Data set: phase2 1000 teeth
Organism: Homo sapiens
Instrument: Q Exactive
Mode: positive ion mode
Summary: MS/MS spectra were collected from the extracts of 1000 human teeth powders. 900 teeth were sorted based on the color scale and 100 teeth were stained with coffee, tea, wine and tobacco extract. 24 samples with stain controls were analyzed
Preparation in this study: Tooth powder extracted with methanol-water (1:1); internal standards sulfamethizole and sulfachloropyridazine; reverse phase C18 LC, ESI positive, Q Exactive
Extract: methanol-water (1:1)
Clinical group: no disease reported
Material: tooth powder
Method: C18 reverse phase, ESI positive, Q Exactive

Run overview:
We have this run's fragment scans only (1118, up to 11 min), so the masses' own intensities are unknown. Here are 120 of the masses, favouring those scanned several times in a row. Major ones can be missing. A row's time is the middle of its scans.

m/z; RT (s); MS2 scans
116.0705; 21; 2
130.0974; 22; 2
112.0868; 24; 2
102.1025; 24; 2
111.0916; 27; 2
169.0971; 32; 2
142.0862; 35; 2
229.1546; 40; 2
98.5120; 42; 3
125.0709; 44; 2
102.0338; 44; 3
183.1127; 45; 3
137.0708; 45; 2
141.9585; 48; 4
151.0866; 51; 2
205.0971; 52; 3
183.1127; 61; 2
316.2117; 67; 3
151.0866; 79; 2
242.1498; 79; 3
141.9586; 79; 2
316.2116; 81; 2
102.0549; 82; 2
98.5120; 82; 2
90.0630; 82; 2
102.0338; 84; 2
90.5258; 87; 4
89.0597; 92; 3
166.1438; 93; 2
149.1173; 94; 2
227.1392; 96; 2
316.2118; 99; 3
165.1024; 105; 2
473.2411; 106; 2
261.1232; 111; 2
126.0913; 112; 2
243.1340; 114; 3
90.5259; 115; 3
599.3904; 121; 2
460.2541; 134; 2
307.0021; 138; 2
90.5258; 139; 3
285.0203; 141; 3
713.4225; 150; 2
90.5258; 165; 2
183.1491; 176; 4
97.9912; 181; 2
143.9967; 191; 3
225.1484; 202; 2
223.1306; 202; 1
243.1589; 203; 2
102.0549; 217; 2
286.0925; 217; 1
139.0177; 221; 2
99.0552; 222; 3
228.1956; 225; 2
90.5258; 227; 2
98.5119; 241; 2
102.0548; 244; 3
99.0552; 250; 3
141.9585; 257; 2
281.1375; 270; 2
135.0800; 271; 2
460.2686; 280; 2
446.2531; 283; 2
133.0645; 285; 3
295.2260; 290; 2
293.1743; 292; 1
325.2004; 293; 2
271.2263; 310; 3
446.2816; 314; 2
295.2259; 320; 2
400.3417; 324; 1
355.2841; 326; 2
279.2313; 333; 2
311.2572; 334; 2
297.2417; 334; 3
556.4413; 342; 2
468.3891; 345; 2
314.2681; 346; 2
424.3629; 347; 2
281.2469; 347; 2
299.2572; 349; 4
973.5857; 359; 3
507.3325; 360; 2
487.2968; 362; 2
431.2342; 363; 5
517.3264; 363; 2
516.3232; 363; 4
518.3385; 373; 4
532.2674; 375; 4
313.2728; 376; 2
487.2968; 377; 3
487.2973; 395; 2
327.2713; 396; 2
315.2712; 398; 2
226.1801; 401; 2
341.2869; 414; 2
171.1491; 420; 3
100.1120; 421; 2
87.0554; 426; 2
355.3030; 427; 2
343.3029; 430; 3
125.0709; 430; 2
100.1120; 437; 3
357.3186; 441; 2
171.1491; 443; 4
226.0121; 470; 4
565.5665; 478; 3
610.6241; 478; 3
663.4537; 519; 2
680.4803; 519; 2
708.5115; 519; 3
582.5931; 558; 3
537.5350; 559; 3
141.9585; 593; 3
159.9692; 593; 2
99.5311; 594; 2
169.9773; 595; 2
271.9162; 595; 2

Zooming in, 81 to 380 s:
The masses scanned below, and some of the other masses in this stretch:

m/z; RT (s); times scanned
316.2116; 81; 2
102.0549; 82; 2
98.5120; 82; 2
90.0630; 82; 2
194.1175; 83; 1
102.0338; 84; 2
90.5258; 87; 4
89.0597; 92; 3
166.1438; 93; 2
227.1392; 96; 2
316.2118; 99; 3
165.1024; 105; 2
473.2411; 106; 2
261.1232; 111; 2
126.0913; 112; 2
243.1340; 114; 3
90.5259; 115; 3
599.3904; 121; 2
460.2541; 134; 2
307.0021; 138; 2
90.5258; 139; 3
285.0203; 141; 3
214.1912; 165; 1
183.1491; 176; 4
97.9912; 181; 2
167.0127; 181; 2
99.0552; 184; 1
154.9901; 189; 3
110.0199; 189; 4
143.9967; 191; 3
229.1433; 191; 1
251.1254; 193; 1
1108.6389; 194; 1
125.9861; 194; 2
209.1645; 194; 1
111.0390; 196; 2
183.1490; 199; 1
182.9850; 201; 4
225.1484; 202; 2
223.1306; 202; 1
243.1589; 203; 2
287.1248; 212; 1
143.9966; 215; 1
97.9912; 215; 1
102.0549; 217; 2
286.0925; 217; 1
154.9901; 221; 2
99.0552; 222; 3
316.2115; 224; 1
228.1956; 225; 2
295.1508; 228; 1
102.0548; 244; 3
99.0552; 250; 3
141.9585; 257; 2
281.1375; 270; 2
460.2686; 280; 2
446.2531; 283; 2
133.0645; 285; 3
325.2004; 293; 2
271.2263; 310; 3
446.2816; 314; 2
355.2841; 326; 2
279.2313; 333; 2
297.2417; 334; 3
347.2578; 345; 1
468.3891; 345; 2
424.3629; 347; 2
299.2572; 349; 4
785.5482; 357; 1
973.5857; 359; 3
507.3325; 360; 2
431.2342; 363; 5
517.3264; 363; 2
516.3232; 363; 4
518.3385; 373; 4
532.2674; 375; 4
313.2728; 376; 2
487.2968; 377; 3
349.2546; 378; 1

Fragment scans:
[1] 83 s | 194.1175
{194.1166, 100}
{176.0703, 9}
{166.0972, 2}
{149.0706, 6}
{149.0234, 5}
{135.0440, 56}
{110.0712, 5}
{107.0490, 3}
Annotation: Composition C11H16NO2+; not identified further. A better scan would help confirm this. (p = 0.98).
Peak assignments: 194.1166 = precursor | 135.0440 = C8H7O2+ | 107.0490 = C7H7O+

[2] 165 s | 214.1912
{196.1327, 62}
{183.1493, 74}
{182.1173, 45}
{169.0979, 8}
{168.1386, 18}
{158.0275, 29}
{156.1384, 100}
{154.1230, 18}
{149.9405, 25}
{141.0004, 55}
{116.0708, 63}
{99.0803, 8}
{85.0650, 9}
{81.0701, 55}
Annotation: Losses from the precursor: CH5N to 183.1493. By mass alone: 168.1386 C10H18NO+, 156.1384 C9H18NO+, 154.1230 C9H16NO+, 99.0803 C6H11O+, 85.0650 C5H9O+, 81.0701 C6H9+.

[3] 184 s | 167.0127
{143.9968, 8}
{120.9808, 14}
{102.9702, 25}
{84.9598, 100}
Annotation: Reads as inorganic or metal-containing ion. (p = 0.80)

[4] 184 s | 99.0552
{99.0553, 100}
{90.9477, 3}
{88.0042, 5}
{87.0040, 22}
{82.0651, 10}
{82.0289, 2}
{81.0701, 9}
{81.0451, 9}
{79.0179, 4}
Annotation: Likely formula C4H6N2O ([M+H]+, ion C4H7N2O+).

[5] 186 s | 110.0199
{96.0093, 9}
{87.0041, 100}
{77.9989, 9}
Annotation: Reads as inorganic or metal-containing ion. A better scan would help confirm this. (p = 0.90)

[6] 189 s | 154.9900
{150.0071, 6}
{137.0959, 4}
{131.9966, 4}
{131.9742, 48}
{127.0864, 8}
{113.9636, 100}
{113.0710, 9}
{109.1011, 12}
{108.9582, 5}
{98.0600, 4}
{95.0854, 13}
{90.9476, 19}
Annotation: Reads as inorganic or metal-containing ion. (p = 0.80)

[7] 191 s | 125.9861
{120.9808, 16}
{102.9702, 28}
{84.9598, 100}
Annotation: Reads as calcium adduct ion (CaC3H4NO2+). (p = 0.65)

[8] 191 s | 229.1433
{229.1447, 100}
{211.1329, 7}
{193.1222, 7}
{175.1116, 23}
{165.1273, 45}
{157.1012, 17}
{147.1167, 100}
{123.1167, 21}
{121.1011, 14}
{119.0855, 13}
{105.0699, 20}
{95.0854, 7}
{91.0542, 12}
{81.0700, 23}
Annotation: [M+H]+ of C12H20O4. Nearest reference: FA 12:2;O2; the fit is partial.
Peak assignments: 229.1447 = precursor | 193.1222 = C12H17O2+ | 175.1116 = C12H15O+ | 165.1273 = C11H17O+ | 157.1012 = C12H13+ | 147.1167 = C11H15+ | 123.1167 = C9H15+ | 121.1011 = C9H13+ | 119.0855 = C9H11+ | 105.0699 = C8H9+ | 95.0854 = C7H11+ | 91.0542 = C7H7+ | 81.0700 = C6H9+

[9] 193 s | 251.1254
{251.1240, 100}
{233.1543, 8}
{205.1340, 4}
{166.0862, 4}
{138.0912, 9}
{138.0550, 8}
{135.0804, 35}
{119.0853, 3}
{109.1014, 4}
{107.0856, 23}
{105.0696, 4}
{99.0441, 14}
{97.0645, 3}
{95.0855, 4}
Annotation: Elutes with scan 8, and the two masses fit one molecule, C12H20O4, as [M+H]+ there and [M+Na]+ here. The ion is then C12H20NaO4+.
Peak assignments: 251.1240 = precursor | 135.0804 = C9H11O+ | 119.0853 = C9H11+ | 109.1014 = C8H13+ | 107.0856 = C8H11+ | 105.0696 = C8H9+ | 99.0441 = C5H7O2+ | 97.0645 = C6H9O+ | 95.0855 = C7H11+

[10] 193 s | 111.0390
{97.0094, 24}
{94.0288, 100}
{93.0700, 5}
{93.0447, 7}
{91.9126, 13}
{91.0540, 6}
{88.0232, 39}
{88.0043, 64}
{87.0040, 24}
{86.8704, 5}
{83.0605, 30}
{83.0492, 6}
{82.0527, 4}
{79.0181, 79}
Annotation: No confident match or formula.

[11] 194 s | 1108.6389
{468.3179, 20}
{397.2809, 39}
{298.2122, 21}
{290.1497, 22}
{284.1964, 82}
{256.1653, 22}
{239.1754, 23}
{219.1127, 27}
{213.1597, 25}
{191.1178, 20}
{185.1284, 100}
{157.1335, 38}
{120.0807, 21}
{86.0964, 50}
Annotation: By mass alone: 157.1335 C8H17N2O+, 120.0807 C8H10N+, 86.0964 C5H12N+.

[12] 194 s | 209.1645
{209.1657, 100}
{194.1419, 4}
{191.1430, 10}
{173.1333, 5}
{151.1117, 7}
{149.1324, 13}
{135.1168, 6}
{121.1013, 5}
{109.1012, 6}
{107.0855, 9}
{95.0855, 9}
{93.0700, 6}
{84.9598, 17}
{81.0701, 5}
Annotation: Likely formula C12H20N2O ([M+H]+, ion C12H21N2O+). (p = 0.76).
Peak assignments: 209.1657 = precursor | 194.1419 = C11H18N2O+• | 151.1117 = C10H15O+ | 149.1324 = C11H17+ | 135.1168 = C10H15+ | 121.1013 = C9H13+ | 109.1012 = C8H13+ | 107.0855 = C8H11+ | 95.0855 = C7H11+ | 93.0700 = C7H9+ | 81.0701 = C6H9+

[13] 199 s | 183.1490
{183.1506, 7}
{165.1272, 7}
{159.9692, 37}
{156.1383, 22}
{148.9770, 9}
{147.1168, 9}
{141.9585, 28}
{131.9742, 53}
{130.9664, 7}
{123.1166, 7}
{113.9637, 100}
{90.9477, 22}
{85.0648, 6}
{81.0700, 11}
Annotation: Tentative composition C10H19N2O+. Another ion of the same compound would help confirm this. Some main peaks are unassigned, so the spectrum may be mixed.

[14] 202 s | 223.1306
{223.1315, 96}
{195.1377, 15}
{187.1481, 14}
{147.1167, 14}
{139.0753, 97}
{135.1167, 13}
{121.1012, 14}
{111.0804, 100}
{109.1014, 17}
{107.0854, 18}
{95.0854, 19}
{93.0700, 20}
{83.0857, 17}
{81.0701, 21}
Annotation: By mass alone: 111.0804 C7H11O+, 109.1014 C8H13+, 95.0854 C7H11+, 83.0857 C6H11+, 81.0701 C6H9+.

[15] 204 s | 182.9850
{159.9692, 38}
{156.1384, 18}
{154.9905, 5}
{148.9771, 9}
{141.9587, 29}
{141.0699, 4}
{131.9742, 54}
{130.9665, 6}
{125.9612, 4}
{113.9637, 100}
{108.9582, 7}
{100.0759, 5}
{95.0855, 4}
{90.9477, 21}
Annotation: Reads as inorganic or metal-containing ion. (p = 0.80)

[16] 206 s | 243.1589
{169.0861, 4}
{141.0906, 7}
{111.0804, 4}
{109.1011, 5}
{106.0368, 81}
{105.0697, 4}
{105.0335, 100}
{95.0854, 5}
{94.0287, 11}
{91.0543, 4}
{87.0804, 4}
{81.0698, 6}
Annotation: Likely formula C13H22O4 ([M+H]+, ion C13H23O4+). (p = 0.76).
Peak assignments: 169.0861 = C9H13O3+ | 141.0906 = C8H13O2+ | 111.0804 = C7H11O+ | 109.1011 = C8H13+ | 105.0697 = C8H9+ | 105.0335 = C7H5O+ | 95.0854 = C7H11+ | 91.0543 = C7H7+ | 87.0804 = C5H11O+ | 81.0698 = C6H9+

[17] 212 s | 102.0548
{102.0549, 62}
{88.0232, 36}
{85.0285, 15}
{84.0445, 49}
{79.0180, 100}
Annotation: Likely formula C4H7NO2 ([M+H]+, ion C4H8NO2+).

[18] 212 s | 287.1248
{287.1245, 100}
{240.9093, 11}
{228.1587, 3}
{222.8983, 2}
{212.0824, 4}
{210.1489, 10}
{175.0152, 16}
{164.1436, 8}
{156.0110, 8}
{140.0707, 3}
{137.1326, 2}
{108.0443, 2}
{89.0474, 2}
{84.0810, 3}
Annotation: By mass alone: 140.0707 C7H10NO2+, 137.1326 C10H17+, 108.0443 C6H6NO+, 84.0810 C5H10N+.

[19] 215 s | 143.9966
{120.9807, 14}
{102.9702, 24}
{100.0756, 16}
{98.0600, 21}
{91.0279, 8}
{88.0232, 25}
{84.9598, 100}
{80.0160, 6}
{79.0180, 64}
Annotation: Reads as calcium adduct ion (CaC3H6NO3+). (p = 0.58)

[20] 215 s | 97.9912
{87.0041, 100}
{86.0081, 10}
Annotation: Reads as magnesium adduct ion (MgC2H4NS+). A better scan would help confirm this. (p = 0.89)

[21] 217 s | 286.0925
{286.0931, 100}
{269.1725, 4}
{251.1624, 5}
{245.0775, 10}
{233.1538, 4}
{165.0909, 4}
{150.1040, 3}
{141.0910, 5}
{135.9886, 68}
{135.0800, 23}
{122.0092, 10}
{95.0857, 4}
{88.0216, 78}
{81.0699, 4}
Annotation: By mass alone: 141.0910 C8H13O2+. Tentative formulas, best first: C13H20NO2S2+ 0.19.

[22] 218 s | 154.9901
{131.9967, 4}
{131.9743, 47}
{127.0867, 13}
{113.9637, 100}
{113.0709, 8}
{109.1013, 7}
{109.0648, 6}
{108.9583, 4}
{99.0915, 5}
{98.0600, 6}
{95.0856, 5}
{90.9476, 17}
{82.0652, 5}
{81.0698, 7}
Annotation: Reads as inorganic or metal-containing ion. (p = 0.80)

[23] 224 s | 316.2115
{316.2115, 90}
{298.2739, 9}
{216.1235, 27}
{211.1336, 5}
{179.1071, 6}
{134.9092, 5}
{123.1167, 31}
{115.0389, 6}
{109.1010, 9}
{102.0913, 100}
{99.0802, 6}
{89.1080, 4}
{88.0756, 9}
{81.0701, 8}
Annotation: Tentative composition C16H30NO5+. (p = 0.55).
Possible structures for C16H29NO5 [M+H]+ (probability): COC(=O)CCC(=O)OCCN1C(C)(C)CC(O)CC1(C)C, p=0.39 | other, p=0.61
Peak assignments: 316.2115 = precursor | 216.1235 = C10H18NO4+ | 211.1336 = C12H19O3+ | 123.1167 = C9H15+ | 115.0389 = C5H7O3+ | 109.1010 = C8H13+ | 102.0913 = C5H12NO+ | 99.0802 = C6H11O+ | 88.0756 = C4H10NO+ | 81.0701 = C6H9+

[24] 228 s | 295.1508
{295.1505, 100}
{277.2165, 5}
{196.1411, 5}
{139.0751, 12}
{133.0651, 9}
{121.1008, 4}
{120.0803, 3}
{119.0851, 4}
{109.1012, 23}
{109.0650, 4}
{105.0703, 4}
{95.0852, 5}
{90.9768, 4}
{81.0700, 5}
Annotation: By mass alone: 121.1008 C9H13+, 120.0803 C8H10N+, 119.0851 C9H11+, 109.1012 C8H13+, 109.0650 C7H9O+, 105.0703 C8H9+, 95.0852 C7H11+, 81.0700 C6H9+.

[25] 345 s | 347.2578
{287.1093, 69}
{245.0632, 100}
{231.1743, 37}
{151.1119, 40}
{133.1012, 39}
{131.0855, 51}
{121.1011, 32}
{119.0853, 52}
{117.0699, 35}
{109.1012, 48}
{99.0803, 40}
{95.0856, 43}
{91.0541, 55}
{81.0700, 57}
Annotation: Composition C22H35O3+; not identified further. (p = 1.00).
Peak assignments: 231.1743 = C16H23O+ | 151.1119 = C10H15O+ | 133.1012 = C10H13+ | 131.0855 = C10H11+ | 121.1011 = C9H13+ | 119.0853 = C9H11+ | 117.0699 = C9H9+ | 109.1012 = C8H13+ | 99.0803 = C6H11O+ | 95.0856 = C7H11+ | 91.0541 = C7H7+ | 81.0700 = C6H9+

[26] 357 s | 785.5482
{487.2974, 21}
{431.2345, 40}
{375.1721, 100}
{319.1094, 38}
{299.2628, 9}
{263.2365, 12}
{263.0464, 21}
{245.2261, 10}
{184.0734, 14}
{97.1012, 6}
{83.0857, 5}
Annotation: By mass alone: 97.1012 C7H13+, 83.0857 C6H11+.

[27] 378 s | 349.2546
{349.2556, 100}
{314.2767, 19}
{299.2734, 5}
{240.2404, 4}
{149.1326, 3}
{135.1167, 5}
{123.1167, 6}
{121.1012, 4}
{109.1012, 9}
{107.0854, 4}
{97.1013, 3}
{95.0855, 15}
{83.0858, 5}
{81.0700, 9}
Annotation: By mass alone: 149.1326 C11H17+, 135.1167 C10H15+, 123.1167 C9H15+, 121.1012 C9H13+, 109.1012 C8H13+, 107.0854 C8H11+, 97.1013 C7H13+, 95.0855 C7H11+, 83.0858 C6H11+, 81.0700 C6H9+.

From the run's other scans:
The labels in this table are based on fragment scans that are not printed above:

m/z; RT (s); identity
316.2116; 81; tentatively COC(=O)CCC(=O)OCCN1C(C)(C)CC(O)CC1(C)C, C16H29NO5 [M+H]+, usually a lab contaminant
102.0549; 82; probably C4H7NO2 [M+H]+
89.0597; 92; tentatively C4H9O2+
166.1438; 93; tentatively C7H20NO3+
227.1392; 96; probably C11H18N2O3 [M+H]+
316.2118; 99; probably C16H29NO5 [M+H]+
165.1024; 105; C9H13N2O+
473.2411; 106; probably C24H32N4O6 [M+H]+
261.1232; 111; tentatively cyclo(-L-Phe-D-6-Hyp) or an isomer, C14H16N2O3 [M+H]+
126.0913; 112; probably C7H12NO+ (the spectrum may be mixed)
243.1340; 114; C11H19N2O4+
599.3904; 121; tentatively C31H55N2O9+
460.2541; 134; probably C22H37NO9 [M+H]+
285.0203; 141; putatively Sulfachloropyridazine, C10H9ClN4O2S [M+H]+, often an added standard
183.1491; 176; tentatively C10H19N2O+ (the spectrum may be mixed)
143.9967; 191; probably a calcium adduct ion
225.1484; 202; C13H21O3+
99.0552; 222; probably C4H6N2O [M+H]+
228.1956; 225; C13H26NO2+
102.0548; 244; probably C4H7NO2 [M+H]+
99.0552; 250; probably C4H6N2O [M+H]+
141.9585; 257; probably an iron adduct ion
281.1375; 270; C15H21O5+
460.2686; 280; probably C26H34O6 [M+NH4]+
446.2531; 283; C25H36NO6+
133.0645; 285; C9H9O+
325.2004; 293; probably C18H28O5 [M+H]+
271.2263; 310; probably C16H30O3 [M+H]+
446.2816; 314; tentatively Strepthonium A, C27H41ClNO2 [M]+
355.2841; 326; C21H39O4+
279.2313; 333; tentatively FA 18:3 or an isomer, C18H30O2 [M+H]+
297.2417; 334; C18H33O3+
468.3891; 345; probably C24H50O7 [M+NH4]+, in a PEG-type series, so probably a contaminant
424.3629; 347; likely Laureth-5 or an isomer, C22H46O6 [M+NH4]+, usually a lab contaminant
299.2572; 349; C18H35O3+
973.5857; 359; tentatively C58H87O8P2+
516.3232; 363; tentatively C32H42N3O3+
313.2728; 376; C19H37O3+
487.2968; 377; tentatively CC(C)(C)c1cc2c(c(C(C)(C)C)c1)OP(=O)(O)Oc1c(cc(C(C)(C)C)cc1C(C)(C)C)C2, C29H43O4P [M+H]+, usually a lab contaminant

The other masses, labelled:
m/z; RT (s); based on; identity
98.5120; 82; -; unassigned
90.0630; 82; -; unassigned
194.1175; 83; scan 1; probably C11H16NO2+
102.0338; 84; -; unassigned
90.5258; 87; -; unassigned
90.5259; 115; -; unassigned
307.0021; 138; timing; probably [M+Na]+ of the molecule that gives 285.0203 (putatively Sulfachloropyridazine), often an added standard
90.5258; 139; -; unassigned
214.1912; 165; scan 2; unassigned
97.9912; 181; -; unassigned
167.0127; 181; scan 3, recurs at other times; probably an inorganic or metal-containing ion (perhaps background, or a peak's tail)
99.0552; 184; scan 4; probably C4H6N2O [M+H]+
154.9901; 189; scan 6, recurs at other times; probably an inorganic or metal-containing ion (perhaps background, or a peak's tail)
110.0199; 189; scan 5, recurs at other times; probably an inorganic or metal-containing ion (perhaps background, or a peak's tail)
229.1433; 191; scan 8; tentatively FA 12:2;O2 or an isomer, C12H20O4 [M+H]+
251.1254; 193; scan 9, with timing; probably [M+Na]+ of the molecule that gives 229.1433 (tentatively FA 12:2;O2 or an isomer)
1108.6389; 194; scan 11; unassigned
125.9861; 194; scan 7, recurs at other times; probably a calcium adduct ion (perhaps background, or a peak's tail)
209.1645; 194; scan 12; probably C12H20N2O [M+H]+
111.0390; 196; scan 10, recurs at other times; unassigned (perhaps background, or a peak's tail)
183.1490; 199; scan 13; tentatively C10H19N2O+ (the spectrum may be mixed)
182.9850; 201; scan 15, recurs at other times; probably an inorganic or metal-containing ion (perhaps background, or a peak's tail)
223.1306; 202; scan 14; unassigned
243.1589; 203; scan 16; probably C13H22O4 [M+H]+
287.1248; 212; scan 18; unassigned
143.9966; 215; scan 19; probably a calcium adduct ion
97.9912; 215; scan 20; probably a magnesium adduct ion
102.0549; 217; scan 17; probably C4H7NO2 [M+H]+
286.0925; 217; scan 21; unassigned
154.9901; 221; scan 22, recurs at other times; probably an inorganic or metal-containing ion (perhaps background, or a peak's tail)
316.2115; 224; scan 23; tentatively C16H30NO5+
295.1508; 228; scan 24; unassigned
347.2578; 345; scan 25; C22H35O3+
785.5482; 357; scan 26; unassigned
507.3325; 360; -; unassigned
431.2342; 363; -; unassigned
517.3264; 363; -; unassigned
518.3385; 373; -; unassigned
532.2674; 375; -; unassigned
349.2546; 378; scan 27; unassigned

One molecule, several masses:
- At 141 s, 2 masses probably come from one molecule, putatively Sulfachloropyridazine (C10H9ClN4O2S), often an added standard: 285.0203 [M+H]+ and 307.0021 [M+Na]+.
- At 191 s, 2 masses probably come from one molecule, tentatively FA 12:2;O2 or an isomer (C12H20O4): 229.1433 [M+H]+ and 251.1254 [M+Na]+.